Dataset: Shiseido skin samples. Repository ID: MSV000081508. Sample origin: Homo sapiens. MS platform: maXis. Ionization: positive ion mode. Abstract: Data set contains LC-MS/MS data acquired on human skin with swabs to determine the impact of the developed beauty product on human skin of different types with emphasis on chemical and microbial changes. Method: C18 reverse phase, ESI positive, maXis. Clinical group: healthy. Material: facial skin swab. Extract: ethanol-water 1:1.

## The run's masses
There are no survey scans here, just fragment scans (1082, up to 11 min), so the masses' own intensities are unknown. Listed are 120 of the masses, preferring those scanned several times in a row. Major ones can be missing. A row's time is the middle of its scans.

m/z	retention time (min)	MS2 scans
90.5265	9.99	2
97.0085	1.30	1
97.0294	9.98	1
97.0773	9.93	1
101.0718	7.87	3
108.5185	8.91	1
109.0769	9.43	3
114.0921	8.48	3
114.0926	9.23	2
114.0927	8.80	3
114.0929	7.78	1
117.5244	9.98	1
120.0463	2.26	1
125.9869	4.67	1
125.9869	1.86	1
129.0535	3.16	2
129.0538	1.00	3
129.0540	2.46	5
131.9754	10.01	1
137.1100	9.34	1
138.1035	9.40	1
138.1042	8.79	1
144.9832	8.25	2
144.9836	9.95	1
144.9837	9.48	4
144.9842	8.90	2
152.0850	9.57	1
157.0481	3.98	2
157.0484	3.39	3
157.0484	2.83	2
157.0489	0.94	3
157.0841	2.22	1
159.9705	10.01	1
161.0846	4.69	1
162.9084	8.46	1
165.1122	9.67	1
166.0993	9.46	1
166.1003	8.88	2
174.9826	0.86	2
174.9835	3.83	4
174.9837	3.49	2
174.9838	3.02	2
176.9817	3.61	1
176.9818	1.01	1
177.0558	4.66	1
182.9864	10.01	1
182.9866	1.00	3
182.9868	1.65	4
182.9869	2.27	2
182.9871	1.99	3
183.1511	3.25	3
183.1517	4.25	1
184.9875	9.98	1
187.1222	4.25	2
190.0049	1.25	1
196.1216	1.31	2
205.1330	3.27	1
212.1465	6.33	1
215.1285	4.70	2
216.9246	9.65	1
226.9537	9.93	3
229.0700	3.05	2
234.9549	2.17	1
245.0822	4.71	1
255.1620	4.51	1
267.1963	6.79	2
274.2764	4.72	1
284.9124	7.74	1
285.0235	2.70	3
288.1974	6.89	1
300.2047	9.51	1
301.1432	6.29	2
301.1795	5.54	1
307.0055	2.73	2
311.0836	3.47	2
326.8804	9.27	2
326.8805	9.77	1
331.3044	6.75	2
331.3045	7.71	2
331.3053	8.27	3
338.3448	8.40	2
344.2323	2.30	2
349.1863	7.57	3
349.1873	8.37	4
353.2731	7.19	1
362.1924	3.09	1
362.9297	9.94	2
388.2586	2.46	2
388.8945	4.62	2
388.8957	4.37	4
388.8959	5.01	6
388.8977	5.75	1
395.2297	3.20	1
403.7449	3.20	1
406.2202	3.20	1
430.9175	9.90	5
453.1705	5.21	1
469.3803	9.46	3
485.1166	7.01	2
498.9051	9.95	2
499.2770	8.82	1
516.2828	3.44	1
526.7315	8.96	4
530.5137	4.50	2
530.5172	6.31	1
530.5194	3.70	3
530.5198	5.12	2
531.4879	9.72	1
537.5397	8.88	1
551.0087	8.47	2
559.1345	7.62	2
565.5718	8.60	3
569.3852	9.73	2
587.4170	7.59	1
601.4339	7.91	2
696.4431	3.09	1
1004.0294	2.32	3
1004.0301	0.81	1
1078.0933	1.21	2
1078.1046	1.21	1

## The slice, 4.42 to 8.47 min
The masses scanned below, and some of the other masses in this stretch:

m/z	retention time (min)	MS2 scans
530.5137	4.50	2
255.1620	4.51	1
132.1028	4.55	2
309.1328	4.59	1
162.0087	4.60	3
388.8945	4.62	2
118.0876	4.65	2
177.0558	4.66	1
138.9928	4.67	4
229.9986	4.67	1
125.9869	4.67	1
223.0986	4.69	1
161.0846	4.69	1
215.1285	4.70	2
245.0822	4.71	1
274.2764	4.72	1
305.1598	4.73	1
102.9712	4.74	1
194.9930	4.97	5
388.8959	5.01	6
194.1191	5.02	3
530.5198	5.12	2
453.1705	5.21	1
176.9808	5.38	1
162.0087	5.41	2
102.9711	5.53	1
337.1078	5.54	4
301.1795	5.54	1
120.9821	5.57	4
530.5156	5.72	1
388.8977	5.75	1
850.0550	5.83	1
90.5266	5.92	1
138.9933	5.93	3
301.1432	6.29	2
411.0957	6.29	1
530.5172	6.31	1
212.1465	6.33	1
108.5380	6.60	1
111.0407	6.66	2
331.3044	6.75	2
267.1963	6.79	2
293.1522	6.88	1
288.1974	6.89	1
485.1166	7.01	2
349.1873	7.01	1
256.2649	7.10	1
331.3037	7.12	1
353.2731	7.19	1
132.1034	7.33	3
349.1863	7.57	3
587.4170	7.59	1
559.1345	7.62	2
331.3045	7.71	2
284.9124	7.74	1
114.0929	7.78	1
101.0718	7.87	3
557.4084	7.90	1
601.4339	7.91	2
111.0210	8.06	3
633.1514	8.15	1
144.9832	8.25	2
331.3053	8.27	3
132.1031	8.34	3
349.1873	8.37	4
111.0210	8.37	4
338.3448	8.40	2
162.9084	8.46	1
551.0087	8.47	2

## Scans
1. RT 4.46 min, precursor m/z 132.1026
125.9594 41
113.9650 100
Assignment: Ion formula probably C6H14NO2+. A better scan would help confirm this.

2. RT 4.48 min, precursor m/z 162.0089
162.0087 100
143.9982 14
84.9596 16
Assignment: Reads as inorganic or metal-containing ion. A better scan would help confirm this.

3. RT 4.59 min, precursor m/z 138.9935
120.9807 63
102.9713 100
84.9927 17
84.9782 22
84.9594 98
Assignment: Reads as calcium adduct ion (CaCH7O5+).

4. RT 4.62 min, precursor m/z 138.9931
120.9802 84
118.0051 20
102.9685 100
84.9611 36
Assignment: Reads as calcium adduct ion (CaCH7O5+).

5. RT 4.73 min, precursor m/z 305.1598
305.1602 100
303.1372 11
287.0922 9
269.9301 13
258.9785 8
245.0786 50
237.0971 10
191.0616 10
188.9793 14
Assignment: Losses from the precursor: C5H8 to 237.0971. Formula candidates: C15H21N4O3+, score 0.08.

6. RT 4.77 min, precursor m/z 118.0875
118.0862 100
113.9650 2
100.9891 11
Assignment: The ion is C5H12NO2+.

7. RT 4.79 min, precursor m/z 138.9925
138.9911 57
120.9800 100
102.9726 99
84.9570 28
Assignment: Reads as calcium adduct ion (CaCH7O5+).

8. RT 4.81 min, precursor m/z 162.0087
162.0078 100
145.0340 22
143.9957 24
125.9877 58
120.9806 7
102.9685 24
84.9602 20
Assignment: Reads as inorganic or metal-containing ion. A better scan would help confirm this.

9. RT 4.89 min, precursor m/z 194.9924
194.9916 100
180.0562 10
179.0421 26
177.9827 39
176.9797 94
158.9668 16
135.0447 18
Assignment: Ion formula probably C6H4NaO6+. A better scan would help confirm this.

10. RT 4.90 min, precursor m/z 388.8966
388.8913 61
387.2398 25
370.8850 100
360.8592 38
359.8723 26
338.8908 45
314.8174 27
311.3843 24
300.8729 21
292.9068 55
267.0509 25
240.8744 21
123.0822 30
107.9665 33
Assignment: Losses from the precursor: H2O to 370.8850.

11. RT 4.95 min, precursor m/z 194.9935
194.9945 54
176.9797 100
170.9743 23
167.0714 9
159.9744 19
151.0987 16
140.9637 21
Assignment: Reads as inorganic or metal-containing ion.

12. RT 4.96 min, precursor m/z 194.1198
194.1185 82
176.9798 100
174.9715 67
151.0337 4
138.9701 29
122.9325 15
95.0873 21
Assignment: Reads as inorganic or metal-containing ion. A better scan would help confirm this.

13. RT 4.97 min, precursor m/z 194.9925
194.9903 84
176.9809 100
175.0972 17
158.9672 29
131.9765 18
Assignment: Reads as inorganic or metal-containing ion. A better scan would help confirm this.

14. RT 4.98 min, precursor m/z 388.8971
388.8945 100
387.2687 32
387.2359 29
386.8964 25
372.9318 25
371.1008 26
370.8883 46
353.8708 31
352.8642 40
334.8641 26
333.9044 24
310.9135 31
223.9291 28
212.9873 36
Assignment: Losses from the precursor: H2O to 370.8883, 3 H2O to 334.8641.

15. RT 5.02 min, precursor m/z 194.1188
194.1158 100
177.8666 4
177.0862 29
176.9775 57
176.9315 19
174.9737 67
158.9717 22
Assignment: Reads as inorganic or metal-containing ion.

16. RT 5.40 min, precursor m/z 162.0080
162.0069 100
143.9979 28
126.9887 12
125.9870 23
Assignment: Reads as inorganic or metal-containing ion. A better scan would help confirm this.

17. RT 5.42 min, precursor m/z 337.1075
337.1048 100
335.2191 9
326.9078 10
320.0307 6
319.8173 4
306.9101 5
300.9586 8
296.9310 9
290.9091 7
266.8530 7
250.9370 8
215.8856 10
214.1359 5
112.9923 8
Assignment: Ion formula probably C18H18NaO5+. This ion alone may not settle the call.

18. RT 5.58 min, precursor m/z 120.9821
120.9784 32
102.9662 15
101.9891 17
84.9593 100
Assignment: Reads as calcium adduct ion (CaCH5O4+). A better scan would help confirm this.

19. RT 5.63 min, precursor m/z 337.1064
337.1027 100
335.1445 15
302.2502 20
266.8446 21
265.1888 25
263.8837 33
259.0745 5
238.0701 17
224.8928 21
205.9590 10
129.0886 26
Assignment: Ion formula probably C18H18NaO5+. This ion alone may not settle the call.

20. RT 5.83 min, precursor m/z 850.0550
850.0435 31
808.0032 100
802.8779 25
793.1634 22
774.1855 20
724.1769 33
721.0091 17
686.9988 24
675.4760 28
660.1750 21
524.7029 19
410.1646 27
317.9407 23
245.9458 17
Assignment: Losses from the precursor: C3H6 to 808.0032, C5H7NO3 to 721.0091.

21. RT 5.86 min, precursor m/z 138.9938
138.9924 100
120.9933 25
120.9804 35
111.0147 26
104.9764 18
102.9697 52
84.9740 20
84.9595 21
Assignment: Reads as calcium adduct ion (CaCH7O5+). A better scan would help confirm this.

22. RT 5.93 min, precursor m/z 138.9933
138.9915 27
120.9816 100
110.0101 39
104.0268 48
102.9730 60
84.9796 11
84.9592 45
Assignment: Reads as calcium adduct ion (CaCH7O5+).

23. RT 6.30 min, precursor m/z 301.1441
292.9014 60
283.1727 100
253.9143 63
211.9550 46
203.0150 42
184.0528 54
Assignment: The ion is C16H22NaO4+. This ion alone may not settle the call.

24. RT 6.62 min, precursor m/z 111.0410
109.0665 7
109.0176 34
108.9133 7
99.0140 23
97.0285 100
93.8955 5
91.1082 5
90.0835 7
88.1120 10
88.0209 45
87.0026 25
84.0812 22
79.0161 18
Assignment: No confident match or formula.

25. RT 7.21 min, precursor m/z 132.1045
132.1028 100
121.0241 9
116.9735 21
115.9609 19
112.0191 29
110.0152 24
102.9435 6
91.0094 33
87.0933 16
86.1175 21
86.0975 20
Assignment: Unknown.

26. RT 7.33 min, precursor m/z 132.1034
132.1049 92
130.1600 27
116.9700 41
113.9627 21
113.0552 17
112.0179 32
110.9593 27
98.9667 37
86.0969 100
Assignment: Losses from the precursor: CH2O2 to 86.0969.

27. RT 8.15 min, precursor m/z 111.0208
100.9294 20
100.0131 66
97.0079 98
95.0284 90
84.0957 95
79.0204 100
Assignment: Ion formula probably C2H8O3P+. A better scan would help confirm this. Some main peaks are unassigned, so the spectrum may be mixed.

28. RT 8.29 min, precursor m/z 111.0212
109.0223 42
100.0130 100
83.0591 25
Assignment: Ion formula probably C2H8O3P+. A better scan would help confirm this. Some main peaks are unassigned, so the spectrum may be mixed.

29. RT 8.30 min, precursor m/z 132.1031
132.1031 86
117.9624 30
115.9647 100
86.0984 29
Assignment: Ion formula probably C6H14NO2+. Some main peaks are unassigned, so the spectrum may be mixed.

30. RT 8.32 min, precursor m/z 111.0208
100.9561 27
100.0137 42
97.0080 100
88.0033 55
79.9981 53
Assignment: Ion formula probably C2H8O3P+.

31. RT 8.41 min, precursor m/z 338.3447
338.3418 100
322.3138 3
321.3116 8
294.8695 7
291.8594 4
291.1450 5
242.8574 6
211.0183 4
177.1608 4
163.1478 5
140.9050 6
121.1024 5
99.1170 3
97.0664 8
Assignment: Ion formula probably C22H44NO+. A better scan would help confirm this.

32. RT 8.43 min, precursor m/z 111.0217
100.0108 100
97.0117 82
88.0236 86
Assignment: Ion formula probably C2H8O3P+. A better scan would help confirm this.

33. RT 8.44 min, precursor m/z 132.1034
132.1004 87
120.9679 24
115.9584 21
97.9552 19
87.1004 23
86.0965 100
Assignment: Ion formula probably C6H14NO2+. Likely class: Carboxylic acids and derivatives.
Possible structures for C6H13NO2 [M+H]+ (probability): Leucine, CC(C)CC(N)C(=O)O, p=27%; not listed, p=73%
Fragment ions: 86.0965: C5H12N+; 132.1004: C6H14NO2+ precursor

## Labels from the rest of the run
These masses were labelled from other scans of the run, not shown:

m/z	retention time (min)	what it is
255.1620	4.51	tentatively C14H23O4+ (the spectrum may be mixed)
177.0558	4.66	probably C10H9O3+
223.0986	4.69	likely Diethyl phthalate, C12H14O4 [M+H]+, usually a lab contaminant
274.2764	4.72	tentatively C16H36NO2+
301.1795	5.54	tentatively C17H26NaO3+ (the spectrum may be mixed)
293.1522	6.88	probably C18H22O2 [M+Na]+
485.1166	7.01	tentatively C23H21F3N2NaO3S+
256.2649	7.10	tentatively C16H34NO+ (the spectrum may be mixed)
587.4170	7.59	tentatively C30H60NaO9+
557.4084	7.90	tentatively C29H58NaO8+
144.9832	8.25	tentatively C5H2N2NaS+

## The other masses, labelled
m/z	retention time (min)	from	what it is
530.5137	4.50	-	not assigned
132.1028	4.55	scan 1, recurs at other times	tentatively C6H14NO2+ (perhaps background, or a peak's tail)
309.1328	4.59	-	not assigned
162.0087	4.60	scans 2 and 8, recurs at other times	probably an inorganic or metal-containing ion (perhaps background, or a peak's tail)
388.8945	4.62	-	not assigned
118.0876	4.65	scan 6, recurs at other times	probably C5H12NO2+ (perhaps background, or a peak's tail)
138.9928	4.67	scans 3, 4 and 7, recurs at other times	probably a calcium adduct ion (perhaps background, or a peak's tail)
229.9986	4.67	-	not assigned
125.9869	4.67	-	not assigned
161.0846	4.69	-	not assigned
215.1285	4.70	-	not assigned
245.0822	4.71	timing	probably [M+Na]+ of the molecule that gives 223.0986 (likely Diethyl phthalate), usually a lab contaminant
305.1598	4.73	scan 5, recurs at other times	not assigned (perhaps background, or a peak's tail)
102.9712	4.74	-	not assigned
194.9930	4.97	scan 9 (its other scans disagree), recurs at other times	tentatively C6H4NaO6+ (perhaps background, or a peak's tail)
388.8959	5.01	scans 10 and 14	not assigned
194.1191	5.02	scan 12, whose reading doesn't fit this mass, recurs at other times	not assigned (perhaps background, or a peak's tail)
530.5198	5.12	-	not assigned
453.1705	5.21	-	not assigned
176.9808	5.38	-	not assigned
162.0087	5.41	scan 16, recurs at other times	probably an inorganic or metal-containing ion (perhaps background, or a peak's tail)
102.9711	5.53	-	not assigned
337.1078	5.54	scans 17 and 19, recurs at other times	tentatively C18H18NaO5+ (perhaps background, or a peak's tail)
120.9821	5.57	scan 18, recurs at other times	probably a calcium adduct ion (perhaps background, or a peak's tail)
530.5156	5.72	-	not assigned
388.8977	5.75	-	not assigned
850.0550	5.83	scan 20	not assigned
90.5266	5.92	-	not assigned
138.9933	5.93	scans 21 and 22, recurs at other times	probably a calcium adduct ion (perhaps background, or a peak's tail)
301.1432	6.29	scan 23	probably C16H22NaO4+
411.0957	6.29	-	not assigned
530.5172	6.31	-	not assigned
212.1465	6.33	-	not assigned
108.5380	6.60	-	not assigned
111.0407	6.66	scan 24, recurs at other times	not assigned (perhaps background, or a peak's tail)
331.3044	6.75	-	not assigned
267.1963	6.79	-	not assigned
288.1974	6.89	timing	probably [M+NH4]+ of the molecule that gives 293.1522 (C18H22O2)
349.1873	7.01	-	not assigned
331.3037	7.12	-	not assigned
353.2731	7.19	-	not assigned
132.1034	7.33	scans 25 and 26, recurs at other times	not assigned (perhaps background, or a peak's tail)
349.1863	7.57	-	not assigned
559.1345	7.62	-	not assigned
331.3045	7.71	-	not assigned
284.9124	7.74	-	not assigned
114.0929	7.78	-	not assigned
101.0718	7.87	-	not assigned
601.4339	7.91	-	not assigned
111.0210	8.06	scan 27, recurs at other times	tentatively C2H8O3P+ (the spectrum may be mixed) (perhaps background, or a peak's tail)
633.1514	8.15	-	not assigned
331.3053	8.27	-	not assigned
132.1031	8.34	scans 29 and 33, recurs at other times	tentatively C6H14NO2+ (the spectrum may be mixed) (perhaps background, or a peak's tail)
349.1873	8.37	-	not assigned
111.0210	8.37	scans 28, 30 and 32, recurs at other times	tentatively C2H8O3P+ (the spectrum may be mixed) (perhaps background, or a peak's tail)
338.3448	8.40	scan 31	tentatively C22H44NO+
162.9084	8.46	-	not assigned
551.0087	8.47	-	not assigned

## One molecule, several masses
- At 4.69 min, 2 masses probably come from one molecule, likely Diethyl phthalate (C12H14O4), usually a lab contaminant: 223.0986 [M+H]+ and 245.0822 [M+Na]+.
- At 6.88 min, 2 masses probably come from one molecule, C18H22O2: 293.1522 [M+Na]+ and 288.1974 [M+NH4]+.